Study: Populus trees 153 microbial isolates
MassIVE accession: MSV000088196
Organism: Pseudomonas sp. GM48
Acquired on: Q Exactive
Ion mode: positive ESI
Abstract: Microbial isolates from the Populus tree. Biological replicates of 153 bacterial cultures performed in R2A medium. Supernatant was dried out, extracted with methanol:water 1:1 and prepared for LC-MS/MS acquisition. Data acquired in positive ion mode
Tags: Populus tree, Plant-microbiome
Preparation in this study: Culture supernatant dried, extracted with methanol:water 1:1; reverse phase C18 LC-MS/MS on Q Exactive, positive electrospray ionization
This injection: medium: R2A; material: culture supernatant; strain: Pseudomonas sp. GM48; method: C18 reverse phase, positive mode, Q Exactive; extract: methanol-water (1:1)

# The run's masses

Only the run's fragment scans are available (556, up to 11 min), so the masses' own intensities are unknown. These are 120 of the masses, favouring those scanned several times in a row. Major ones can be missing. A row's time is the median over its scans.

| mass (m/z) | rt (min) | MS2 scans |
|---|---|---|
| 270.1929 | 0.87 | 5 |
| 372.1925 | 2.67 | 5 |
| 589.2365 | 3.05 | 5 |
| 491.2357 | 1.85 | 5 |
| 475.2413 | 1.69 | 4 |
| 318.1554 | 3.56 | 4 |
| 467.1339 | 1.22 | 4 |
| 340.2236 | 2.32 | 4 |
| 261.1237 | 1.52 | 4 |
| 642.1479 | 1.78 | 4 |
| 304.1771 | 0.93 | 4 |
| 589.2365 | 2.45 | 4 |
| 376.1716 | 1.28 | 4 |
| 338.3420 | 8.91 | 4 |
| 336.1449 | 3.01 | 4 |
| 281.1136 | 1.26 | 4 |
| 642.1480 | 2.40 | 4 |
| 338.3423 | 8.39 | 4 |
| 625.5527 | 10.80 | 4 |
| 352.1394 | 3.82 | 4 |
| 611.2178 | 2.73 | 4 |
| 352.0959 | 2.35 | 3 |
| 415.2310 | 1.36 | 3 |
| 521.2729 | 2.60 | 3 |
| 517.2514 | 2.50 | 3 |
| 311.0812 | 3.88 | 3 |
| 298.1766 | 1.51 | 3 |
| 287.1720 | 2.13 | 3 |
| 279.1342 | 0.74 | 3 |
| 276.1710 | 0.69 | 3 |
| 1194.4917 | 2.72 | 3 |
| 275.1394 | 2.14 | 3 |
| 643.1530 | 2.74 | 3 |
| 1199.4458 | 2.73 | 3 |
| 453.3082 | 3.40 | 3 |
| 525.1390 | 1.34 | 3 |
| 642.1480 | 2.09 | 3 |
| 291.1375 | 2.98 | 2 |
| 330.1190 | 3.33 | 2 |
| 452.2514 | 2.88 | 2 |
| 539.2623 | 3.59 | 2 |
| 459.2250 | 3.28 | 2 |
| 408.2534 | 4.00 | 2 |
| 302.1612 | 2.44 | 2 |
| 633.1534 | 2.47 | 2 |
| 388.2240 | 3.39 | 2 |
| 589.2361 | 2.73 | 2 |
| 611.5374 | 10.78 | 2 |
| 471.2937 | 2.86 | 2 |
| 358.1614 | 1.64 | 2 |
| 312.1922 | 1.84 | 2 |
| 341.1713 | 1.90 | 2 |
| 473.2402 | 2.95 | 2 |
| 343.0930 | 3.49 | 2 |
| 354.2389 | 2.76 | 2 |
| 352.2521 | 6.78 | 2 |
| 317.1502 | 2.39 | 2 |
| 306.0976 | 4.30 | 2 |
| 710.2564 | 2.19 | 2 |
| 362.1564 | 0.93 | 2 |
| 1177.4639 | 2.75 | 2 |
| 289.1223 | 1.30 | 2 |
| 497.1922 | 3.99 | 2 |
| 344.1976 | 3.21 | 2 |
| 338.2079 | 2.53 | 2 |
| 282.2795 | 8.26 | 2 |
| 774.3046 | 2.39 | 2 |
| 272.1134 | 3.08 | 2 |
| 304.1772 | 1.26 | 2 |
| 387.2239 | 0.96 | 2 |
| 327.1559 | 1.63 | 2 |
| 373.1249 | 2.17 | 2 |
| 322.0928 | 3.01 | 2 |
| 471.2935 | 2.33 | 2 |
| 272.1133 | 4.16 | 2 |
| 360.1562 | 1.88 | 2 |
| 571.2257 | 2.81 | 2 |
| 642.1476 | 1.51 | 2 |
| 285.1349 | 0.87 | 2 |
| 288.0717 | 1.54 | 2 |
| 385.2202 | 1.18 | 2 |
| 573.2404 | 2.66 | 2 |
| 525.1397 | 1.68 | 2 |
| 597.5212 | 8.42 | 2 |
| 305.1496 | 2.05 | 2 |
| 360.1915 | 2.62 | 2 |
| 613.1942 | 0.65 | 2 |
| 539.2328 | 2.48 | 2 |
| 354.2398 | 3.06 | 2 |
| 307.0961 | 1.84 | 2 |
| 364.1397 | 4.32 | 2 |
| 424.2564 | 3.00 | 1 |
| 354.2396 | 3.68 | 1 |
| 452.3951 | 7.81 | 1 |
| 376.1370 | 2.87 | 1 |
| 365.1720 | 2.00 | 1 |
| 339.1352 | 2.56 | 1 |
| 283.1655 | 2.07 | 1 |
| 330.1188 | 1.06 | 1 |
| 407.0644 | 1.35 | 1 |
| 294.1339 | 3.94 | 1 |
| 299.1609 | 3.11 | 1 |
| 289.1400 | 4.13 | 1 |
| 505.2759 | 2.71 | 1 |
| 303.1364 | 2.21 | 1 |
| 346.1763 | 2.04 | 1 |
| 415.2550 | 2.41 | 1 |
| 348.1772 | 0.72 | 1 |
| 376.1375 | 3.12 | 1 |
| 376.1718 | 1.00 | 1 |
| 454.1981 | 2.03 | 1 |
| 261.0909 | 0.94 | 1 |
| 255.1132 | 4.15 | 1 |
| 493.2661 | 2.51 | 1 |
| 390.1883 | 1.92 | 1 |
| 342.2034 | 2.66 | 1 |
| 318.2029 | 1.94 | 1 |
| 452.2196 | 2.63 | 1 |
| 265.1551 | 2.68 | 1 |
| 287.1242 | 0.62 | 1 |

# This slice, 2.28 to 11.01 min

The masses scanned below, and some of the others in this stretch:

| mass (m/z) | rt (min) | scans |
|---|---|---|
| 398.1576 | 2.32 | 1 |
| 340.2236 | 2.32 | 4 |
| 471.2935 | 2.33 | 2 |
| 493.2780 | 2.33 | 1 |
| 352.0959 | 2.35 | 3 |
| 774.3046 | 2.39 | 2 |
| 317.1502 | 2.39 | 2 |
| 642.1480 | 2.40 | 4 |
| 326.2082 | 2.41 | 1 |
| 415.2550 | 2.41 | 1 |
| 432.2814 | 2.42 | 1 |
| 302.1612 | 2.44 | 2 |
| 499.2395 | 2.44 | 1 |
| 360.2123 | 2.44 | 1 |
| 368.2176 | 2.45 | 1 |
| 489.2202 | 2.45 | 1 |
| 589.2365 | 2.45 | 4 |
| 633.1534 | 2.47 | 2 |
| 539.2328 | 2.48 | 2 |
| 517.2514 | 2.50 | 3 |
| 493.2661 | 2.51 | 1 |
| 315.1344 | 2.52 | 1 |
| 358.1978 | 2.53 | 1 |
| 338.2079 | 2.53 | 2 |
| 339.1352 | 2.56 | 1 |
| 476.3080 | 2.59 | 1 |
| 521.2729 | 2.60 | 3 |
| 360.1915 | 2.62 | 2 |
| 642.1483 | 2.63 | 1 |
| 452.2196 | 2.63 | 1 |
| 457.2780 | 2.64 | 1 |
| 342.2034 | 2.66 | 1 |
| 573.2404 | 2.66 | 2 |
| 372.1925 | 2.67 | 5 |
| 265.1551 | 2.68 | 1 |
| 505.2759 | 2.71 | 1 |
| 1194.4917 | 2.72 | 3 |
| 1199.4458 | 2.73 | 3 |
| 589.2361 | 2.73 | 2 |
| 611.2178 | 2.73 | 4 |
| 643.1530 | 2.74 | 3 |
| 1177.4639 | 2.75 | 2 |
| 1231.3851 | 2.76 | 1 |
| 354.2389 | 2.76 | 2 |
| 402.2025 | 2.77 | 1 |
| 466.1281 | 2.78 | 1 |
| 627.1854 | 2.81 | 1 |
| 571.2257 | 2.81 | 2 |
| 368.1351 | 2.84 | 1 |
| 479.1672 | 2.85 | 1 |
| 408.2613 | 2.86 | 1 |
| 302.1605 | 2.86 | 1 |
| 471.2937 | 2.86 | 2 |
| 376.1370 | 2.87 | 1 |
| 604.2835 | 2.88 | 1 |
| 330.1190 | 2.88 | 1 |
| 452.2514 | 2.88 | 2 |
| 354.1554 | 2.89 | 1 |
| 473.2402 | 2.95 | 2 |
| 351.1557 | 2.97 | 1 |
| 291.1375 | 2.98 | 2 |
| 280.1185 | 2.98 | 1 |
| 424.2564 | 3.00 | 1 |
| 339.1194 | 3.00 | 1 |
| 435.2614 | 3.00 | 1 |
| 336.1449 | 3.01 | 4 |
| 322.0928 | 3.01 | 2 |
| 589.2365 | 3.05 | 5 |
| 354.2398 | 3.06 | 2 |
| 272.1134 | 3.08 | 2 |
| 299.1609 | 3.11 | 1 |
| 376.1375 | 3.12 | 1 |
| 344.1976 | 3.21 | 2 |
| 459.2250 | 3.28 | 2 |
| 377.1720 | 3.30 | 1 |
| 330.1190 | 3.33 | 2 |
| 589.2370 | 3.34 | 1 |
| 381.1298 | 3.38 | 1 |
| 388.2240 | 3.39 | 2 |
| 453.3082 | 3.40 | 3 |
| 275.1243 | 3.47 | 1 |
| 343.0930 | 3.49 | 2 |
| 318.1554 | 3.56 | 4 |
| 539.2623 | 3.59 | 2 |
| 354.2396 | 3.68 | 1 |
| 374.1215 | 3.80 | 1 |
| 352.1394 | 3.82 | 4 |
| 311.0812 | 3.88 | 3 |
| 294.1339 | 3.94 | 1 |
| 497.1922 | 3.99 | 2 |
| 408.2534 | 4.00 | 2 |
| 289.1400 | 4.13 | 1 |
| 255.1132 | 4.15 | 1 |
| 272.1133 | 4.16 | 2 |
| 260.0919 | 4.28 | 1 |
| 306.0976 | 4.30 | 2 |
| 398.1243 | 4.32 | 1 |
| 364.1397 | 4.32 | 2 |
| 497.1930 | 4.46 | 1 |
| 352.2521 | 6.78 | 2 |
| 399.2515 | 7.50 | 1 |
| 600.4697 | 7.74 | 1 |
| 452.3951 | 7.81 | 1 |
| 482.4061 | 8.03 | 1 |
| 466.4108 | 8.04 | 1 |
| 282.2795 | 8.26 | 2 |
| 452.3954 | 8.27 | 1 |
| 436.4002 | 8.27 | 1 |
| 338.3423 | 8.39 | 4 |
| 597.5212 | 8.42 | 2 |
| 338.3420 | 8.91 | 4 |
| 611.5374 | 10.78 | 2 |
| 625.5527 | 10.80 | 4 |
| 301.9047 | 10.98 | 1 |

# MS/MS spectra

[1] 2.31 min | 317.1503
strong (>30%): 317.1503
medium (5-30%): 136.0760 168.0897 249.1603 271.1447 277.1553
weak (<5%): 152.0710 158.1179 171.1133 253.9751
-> Ion formula probably C17H21N2O4+.

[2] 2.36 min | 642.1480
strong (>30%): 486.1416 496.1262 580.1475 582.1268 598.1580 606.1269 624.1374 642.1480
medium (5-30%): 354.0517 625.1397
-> The ion is best explained as C24H30F2NO17+.

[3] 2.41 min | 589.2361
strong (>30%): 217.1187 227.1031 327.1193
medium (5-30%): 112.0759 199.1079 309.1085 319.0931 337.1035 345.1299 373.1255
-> Ion formula probably C24H37N4O13+.

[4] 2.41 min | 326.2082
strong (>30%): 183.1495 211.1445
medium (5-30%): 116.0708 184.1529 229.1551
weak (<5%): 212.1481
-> Likely formula C16H27N3O4 ([M+H]+, ion C16H28N3O4+).
Possible structures for C16H27N3O4 [M+H]+ (probability):
- 0.47 Pro-Ile-Pro, CCC(C)C(NC(=O)C1CCCN1)C(=O)N1CCCC1C(=O)O
- 0.14 Pro-Leu-Pro, CC(C)CC(NC(=O)C1CCCN1)C(=O)N1CCCC1C(=O)O
- 0.39 something else

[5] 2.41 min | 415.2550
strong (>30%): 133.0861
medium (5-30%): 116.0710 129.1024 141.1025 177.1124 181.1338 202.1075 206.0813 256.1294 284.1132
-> Likely formula C19H34N4O6 ([M+H]+, ion C19H35N4O6+). A better scan would help confirm this.
Possible structures for C19H34N4O6 [M+H]+ (probability):
- 0.13 CC(C)C(NC(=O)C(NC(=O)C1CCCN1C(=O)C(N)C(C)O)C(C)C)C(=O)O (in silico)
- 0.87 something else

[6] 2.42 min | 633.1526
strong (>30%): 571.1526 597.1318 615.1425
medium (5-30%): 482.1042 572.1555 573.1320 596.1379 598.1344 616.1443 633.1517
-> Mass differences fit H2O to 615.1425, 2 H2O to 597.1318.

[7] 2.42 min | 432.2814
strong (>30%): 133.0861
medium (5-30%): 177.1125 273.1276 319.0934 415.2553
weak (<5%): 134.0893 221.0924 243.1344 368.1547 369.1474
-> Appears at about the same time as scan 5, and together they fit one molecule, C19H34N4O6, as [M+H]+ there and [M+NH4]+ here. Without that clue: Mass differences fit NH3 to 415.2553. Likely Nonaethylene glycol, OCCOCCOCCOCCOCCOCCOCCOCCOCCO or a close isomer (C18H38O10, [M+NH4]+). Likely class: Organooxygen compounds.
Possible structures for C18H38O10 [M+NH4]+ (probability):
- 0.36 Nonaethylene glycol, OCCOCCOCCOCCOCCOCCOCCOCCOCCO
- 0.64 something else

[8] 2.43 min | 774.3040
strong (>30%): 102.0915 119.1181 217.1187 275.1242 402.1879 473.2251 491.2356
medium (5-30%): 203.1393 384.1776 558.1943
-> By mass alone: 119.1181 C5H15N2O+, 102.0915 C5H12NO+.

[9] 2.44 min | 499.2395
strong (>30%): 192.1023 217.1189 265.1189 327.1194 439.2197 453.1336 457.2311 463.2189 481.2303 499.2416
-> Mass differences fit H2O to 481.2303, 2 H2O to 463.2189, C2H4O2 to 439.2197. Ion formula probably C22H35N4O9+.

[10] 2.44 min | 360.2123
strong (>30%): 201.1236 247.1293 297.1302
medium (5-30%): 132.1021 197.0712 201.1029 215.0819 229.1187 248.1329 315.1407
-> Tentatively Leu-Asp-Ile, CCC(C)C(NC(=O)C(CC(=O)O)NC(=O)C(N)CC(C)C)C(=O)O or a related isomer (C16H29N3O6, [M+H]+).

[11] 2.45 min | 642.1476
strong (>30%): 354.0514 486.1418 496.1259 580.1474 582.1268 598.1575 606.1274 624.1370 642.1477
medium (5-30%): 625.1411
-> Level 4: C30H18F3N9O5 | [M+H]+.

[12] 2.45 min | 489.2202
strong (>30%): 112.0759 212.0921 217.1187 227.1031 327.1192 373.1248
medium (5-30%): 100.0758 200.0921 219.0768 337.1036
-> By mass alone: 112.0759 C6H10NO+, 100.0758 C5H10NO+. Ranked ion formulas (unconfirmed): C20H33N4O10+, score 0.20.

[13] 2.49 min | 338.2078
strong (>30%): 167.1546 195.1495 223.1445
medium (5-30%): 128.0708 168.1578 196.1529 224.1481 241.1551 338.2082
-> Likely formula C17H27N3O4 ([M+H]+, ion C17H28N3O4+). Likely class: Carboxylic acids and derivatives.

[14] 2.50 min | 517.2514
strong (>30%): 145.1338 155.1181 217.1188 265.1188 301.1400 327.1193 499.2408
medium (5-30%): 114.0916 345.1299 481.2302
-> Likely formula C22H36N4O10 ([M+H]+, ion C22H37N4O10+).
Possible structures for C22H36N4O10 [M+H]+ (probability):
- 0.14 CC(=O)NCCCCCNC(=O)C(O)(CC(=O)O)CC(=O)NCCCCCN(O)C(=O)C=CC(=O)O (in silico)
- 0.86 something else

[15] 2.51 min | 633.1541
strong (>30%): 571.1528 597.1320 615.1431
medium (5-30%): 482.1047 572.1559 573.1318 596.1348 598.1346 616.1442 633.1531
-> Best formula C24H23F2N10O7P as [M+H]+; not identified further.

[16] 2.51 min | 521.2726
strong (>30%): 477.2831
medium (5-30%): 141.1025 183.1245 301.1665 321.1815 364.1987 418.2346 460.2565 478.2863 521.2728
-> Mass differences fit CO2 to 477.2831. Ion formula probably C24H37N6O7+.

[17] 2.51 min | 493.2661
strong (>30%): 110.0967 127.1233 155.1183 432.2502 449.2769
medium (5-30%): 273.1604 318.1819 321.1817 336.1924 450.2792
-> Mass differences fit CO2 to 449.2769. By mass alone: 155.1183 C8H15N2O+, 127.1233 C7H15N2+, 110.0967 C7H12N+. Ranked ion formulas (unconfirmed): C24H37N4O7+, score 0.31.

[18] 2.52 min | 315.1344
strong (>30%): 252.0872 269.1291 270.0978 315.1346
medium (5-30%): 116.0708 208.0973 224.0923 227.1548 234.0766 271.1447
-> Mass differences fit CO2 to 271.1447, CH2O2 to 269.1291. Likely formula C17H18N2O4 ([M+H]+, ion C17H19N2O4+). A better scan would help confirm this.

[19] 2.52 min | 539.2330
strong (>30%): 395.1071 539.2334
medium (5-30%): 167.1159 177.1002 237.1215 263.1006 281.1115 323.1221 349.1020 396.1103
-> Comes out with scan 14, and the two masses fit one molecule, C22H36N4O10, as [M+H]+ there and [M+Na]+ here. So this ion is probably C22H36N4NaO10+.
Possible structures for C22H36N4O10 [M+Na]+ (probability):
- 0.12 CC(=O)NCCCCCNC(=O)C(O)(CC(=O)O)CC(=O)NCCCCCN(O)C(=O)C=CC(=O)O (in silico)
- 0.88 something else

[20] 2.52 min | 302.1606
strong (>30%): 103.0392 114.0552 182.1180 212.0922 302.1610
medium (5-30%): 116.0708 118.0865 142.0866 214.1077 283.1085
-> Ion formula probably C14H24NO6+.

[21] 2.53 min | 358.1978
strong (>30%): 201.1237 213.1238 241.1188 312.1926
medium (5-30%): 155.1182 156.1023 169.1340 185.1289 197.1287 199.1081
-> Likely formula C16H27N3O6 ([M+H]+, ion C16H28N3O6+). Likely class: Carboxylic acids and derivatives.

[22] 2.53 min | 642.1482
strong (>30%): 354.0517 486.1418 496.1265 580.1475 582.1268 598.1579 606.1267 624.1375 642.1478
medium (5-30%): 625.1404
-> Precursor ion composition C24H30F2NO17+; no structure assigned.

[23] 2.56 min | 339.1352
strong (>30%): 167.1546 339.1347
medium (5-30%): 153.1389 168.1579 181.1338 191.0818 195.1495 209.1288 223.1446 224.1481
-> By mass alone: 153.1389 C9H17N2+. Ranked ion formulas (unconfirmed): C14H24N2NaO4S+, score 0.24.

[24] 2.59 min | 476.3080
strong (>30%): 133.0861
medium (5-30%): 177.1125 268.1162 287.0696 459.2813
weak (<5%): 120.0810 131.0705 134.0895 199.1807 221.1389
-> Likely decaethylene glycol, OCCOCCOCCOCCOCCOCCOCCOCCOCCOCCO (C20H42O11, [M+NH4]+). Likely class: Organooxygen compounds.
Possible structures for C20H42O11 [M+NH4]+ (probability):
- 0.83 decaethylene glycol, OCCOCCOCCOCCOCCOCCOCCOCCOCCOCCO
- 0.17 something else

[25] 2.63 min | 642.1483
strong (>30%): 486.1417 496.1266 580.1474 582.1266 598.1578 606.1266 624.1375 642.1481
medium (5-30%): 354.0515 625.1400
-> Formula only (level 4): ion C24H30F2NO17+; adduct uncertain.

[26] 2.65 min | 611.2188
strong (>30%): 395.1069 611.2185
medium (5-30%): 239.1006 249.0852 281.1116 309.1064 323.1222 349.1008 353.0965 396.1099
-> Likely formula C24H36N4O13 ([M+Na]+, ion C24H36N4NaO13+).

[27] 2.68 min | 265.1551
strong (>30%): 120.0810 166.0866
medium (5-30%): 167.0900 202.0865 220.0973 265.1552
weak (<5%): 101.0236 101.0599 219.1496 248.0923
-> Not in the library, but it fragments like Glycyl-L-phenylalanine (NCC(=O)NC(Cc1ccccc1)C(=O)O) offset by +42.0470 = +C3H6. Ion C14H21N2O3+, neutral C14H20N2O3. Treat the relationship as a lead only.

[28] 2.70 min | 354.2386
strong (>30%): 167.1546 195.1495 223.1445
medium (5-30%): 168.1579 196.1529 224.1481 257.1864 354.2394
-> Likely formula C18H31N3O4 ([M+H]+, ion C18H32N3O4+). Likely class: Carboxylic acids and derivatives.

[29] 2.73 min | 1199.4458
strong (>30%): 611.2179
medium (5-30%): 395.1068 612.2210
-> Appears at about the same time as scan 26, and together they fit one molecule, C24H36N4O13, as [M+Na]+ there and [2M+Na]+ here. That would make the ion C48H72N8NaO26+.

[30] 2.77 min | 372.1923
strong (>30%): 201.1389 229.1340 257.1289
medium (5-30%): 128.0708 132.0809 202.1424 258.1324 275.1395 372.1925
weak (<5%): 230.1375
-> Likely formula C20H25N3O4 ([M+H]+, ion C20H26N3O4+). Likely class: Carboxylic acids and derivatives.

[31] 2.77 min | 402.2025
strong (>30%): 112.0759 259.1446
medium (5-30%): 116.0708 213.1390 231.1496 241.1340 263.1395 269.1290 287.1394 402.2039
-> Likely formula C21H27N3O5 ([M+H]+, ion C21H28N3O5+).

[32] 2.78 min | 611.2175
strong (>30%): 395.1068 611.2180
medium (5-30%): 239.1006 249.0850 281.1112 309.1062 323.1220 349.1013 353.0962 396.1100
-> Likely formula C24H36N4O13 ([M+Na]+, ion C24H36N4NaO13+).

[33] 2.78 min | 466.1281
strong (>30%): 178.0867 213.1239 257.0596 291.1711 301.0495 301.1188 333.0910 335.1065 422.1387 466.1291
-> Mass differences fit CO2 to 422.1387. Ranked ion formulas (unconfirmed): C20H24N3O8S+, score 0.88. The first would be C20H23N3O8S as [M+H]+.

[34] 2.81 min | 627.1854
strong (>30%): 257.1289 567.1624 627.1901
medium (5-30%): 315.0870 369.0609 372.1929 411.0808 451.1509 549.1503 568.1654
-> Not annotated.

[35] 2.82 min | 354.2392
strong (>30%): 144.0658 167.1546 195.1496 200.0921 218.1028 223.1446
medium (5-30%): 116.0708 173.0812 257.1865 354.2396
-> Likely formula C18H31N3O4 ([M+H]+, ion C18H32N3O4+).

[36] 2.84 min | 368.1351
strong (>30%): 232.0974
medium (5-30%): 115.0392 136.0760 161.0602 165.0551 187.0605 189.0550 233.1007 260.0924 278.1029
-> By mass alone: 136.0760 C8H10NO+, 115.0392 C5H7O3+. Ranked ion formulas (unconfirmed): C17H22NO8+, score 0.82.

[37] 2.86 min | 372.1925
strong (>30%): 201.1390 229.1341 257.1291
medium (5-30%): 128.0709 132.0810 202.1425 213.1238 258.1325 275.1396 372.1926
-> Likely formula C20H25N3O4 ([M+H]+, ion C20H26N3O4+). Likely class: Carboxylic acids and derivatives.

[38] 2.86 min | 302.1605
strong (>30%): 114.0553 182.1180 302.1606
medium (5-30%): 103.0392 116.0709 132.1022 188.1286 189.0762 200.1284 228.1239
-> Composition C14H24NO6+; not identified further.

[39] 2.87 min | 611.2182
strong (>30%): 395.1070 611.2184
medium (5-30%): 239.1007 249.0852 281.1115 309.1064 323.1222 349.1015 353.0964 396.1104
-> Likely formula C24H36N4O13 ([M+Na]+, ion C24H36N4NaO13+).

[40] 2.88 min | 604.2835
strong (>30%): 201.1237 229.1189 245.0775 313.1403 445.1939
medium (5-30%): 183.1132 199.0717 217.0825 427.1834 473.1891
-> Likely formula C25H41N5O12 ([M+H]+, ion C25H42N5O12+). Likely class: Polypeptides.

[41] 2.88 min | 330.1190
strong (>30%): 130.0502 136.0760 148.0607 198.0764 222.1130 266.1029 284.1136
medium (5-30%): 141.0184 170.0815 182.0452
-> Likely formula C14H19NO8 ([M+H]+, ion C14H20NO8+). Likely class: Carboxylic acids and derivatives.

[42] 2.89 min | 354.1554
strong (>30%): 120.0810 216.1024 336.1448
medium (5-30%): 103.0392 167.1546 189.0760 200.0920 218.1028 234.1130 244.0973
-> Likely formula C17H23NO7 ([M+H]+, ion C17H24NO7+). Likely class: Carboxylic acids and derivatives.

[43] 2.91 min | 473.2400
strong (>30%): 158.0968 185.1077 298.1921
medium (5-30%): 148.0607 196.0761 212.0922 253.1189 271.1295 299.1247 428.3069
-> Likely formula C24H32N4O6 ([M+H]+, ion C24H33N4O6+).

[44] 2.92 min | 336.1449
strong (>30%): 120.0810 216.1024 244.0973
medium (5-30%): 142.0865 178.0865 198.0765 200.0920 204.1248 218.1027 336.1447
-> Composition C17H22NO6+; not identified further. Likely class: Carboxylic acids and derivatives.

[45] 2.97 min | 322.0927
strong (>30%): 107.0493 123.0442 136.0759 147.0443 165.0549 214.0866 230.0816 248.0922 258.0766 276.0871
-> Composition C15H16NO7+; not identified further. Likely class: Carboxylic acids and derivatives.

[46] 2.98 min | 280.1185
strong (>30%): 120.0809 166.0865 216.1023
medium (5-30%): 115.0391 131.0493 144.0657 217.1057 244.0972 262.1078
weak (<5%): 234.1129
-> Likely formula C14H17NO5 ([M+H]+, ion C14H18NO5+). Likely class: Carboxylic acids and derivatives.
Possible structures for C14H17NO5 [M+H]+ (probability):
- 0.14 5-[[(1S)-1-carboxy-2-phenylethyl]amino]-5-oxopentanoic acid, O=C(O)CCCC(=O)NC(Cc1ccccc1)C(=O)O
- 0.04 CC(CC(=O)NC(Cc1ccccc1)C(=O)O)C(=O)O (in silico)
- 0.04 CC(CC(=O)O)C(=O)NC(Cc1ccccc1)C(=O)O (in silico)
- 0.78 something else

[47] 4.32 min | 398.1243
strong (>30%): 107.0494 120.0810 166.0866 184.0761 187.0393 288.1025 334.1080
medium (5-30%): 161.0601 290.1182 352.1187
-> Mass differences fit CH2O2 to 352.1187, CH2O2 + H2O to 334.1080. By mass alone: 166.0866 C9H12NO2+, 120.0810 C8H10N+, 107.0494 C7H7O+. Ranked ion formulas (unconfirmed): C21H20NO7+, score 0.82.

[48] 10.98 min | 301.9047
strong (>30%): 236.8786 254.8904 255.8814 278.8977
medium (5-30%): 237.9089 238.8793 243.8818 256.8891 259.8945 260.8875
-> Likely inorganic or metal-containing ion.

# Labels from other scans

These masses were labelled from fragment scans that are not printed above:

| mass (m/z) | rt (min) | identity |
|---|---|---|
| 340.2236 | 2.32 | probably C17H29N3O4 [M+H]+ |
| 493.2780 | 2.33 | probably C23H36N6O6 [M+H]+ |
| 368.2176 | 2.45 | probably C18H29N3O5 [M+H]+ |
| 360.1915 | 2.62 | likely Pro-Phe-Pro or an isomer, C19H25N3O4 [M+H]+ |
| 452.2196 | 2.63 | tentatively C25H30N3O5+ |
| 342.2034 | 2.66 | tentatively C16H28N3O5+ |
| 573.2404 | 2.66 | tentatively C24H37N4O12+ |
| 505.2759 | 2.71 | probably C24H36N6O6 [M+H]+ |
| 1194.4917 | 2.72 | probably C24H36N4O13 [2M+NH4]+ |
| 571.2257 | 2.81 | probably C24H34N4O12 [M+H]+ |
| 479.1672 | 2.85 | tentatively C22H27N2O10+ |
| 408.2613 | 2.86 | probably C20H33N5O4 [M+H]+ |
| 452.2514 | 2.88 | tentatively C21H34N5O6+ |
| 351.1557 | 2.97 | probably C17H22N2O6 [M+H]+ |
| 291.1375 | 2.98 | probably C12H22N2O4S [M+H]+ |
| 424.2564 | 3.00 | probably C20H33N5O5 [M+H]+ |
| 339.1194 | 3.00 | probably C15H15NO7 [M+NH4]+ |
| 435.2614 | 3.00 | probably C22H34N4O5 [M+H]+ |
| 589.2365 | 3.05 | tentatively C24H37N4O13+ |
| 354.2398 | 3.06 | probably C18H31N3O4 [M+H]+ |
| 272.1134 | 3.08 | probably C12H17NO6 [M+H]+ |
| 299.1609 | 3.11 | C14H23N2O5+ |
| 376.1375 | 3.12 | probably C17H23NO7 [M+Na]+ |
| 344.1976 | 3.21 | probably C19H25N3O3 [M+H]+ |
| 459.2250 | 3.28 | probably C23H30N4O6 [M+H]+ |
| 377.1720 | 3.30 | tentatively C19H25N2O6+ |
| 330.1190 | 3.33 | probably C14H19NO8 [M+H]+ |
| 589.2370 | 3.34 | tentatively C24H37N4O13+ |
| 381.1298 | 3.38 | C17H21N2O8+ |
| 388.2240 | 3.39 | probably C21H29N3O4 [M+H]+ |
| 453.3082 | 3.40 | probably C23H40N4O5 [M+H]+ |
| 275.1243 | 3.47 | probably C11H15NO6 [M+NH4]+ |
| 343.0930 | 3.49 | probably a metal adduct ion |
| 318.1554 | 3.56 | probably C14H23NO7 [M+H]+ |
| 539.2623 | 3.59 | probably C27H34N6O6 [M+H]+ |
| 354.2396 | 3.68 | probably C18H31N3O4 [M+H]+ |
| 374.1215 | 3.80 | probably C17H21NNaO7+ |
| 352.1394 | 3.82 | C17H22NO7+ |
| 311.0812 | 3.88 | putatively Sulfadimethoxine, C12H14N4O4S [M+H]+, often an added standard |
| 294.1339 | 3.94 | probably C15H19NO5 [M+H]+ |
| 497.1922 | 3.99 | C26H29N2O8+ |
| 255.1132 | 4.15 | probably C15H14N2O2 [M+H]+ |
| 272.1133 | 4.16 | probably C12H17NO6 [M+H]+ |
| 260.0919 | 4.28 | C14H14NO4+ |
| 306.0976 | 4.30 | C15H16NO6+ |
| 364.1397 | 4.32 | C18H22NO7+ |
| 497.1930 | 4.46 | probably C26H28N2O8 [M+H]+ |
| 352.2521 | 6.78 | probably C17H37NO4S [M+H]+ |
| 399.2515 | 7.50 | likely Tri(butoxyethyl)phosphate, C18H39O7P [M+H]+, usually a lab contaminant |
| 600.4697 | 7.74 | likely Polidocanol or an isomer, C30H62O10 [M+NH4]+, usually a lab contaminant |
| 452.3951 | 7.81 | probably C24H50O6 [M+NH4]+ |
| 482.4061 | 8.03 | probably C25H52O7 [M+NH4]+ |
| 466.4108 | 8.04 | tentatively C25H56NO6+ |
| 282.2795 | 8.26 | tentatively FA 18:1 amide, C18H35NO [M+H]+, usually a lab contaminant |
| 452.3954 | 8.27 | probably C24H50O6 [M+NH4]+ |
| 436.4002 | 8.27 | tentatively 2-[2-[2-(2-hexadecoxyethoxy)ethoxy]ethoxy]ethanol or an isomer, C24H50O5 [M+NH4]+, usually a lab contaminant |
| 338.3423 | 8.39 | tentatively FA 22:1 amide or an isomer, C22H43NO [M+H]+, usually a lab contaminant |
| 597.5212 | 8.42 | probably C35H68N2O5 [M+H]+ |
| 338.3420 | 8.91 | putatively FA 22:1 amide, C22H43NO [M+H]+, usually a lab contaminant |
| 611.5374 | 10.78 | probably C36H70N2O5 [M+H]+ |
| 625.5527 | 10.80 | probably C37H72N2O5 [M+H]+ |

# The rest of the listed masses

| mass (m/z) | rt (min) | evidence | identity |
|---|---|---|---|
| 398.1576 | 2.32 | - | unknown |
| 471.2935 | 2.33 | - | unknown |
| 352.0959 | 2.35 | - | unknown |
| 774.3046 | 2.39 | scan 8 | unknown |
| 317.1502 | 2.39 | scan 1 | tentatively C17H21N2O4+ |
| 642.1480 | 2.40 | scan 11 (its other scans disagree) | probably C30H18F3N9O5 [M+H]+ |
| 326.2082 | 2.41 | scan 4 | probably C16H27N3O4 [M+H]+ |
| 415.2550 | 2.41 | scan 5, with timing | probably C19H34N4O6 [M+H]+, though it may just be [M+H]+ of the molecule that gives 432.2814 (likely Nonaethylene glycol or an isomer), usually a lab contaminant |
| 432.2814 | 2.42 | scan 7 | likely Nonaethylene glycol or an isomer, C18H38O10 [M+NH4]+, usually a lab contaminant |
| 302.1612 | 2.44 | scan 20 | tentatively C14H24NO6+ |
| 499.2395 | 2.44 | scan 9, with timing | probably [M+H-H2O]+ of the molecule that gives 517.2514 (C22H36N4O10) |
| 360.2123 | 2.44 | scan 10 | tentatively Leu-Asp-Ile or an isomer, C16H29N3O6 [M+H]+ |
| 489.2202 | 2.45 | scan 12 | unknown |
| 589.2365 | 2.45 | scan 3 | tentatively C24H37N4O13+ |
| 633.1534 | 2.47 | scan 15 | probably C24H23F2N10O7P [M+H]+ |
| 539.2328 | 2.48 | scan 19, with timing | probably [M+Na]+ of the molecule that gives 517.2514 (C22H36N4O10) |
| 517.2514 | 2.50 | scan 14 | probably C22H36N4O10 [M+H]+ |
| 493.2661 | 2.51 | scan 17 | unknown |
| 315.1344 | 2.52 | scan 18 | probably C17H18N2O4 [M+H]+ |
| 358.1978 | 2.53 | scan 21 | probably C16H27N3O6 [M+H]+ |
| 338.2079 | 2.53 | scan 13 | probably C17H27N3O4 [M+H]+ |
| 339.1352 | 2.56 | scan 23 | unknown |
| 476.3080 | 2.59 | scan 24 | likely decaethylene glycol, C20H42O11 [M+NH4]+, usually a lab contaminant |
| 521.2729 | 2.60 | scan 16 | tentatively C24H37N6O7+ |
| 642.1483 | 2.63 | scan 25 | C24H30F2NO17+ |
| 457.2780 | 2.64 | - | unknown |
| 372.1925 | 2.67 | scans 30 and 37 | probably C20H25N3O4 [M+H]+ |
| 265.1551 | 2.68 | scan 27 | C14H21N2O3+ |
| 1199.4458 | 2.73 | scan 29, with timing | probably [2M+Na]+ of the molecule that gives 611.2178 (C24H36N4O13) |
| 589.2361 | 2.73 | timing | probably [M+H]+ of the molecule that gives 611.2178 (C24H36N4O13) |
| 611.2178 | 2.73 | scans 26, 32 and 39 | probably C24H36N4O13 [M+Na]+ |
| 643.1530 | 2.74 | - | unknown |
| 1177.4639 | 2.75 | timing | probably [2M+H]+ of the molecule that gives 611.2178 (C24H36N4O13) |
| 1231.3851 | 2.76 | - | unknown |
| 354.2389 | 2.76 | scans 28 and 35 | probably C18H31N3O4 [M+H]+ |
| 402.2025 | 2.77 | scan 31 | probably C21H27N3O5 [M+H]+ |
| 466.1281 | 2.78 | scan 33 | unknown |
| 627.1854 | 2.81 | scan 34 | unknown |
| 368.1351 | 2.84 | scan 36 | unknown |
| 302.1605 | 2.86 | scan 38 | C14H24NO6+ |
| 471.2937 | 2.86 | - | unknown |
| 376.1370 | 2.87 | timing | probably [M+Na]+ of the molecule that gives 354.1554 (C17H23NO7) |
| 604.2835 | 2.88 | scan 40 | probably C25H41N5O12 [M+H]+ |
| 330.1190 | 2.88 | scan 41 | probably C14H19NO8 [M+H]+ |
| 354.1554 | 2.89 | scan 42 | probably C17H23NO7 [M+H]+ |
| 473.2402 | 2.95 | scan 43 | probably C24H32N4O6 [M+H]+ |
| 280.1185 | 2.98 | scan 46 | probably C14H17NO5 [M+H]+ |
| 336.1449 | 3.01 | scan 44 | C17H22NO6+ |
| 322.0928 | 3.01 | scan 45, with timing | probably [M+H]+ of the molecule that gives 339.1194 (C15H15NO7) |
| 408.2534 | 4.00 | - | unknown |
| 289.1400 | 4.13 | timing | probably [M+NH4]+ of the molecule that gives 272.1133 (C12H17NO6) |
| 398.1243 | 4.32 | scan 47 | unknown |
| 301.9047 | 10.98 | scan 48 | probably an inorganic or metal-containing ion |

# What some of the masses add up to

- At 2.50 min, 3 masses probably come from one molecule, C22H36N4O10: 517.2514 [M+H]+, 539.2328 [M+Na]+ and 499.2395 [M+H-H2O]+.
- At 2.73 min, 4 masses probably come from one molecule, C24H36N4O13: 611.2178 [M+Na]+, 589.2361 [M+H]+, 1177.4639 [2M+H]+ and 1199.4458 [2M+Na]+.
- At 2.89 min, 2 masses probably come from one molecule, C17H23NO7: 354.1554 [M+H]+ and 376.1370 [M+Na]+.
- At 3.00 min, 2 masses probably come from one molecule, C15H15NO7: 339.1194 [M+NH4]+ and 322.0928 [M+H]+.
- At 4.16 min, 2 masses probably come from one molecule, C12H17NO6: 272.1133 [M+H]+ and 289.1400 [M+NH4]+.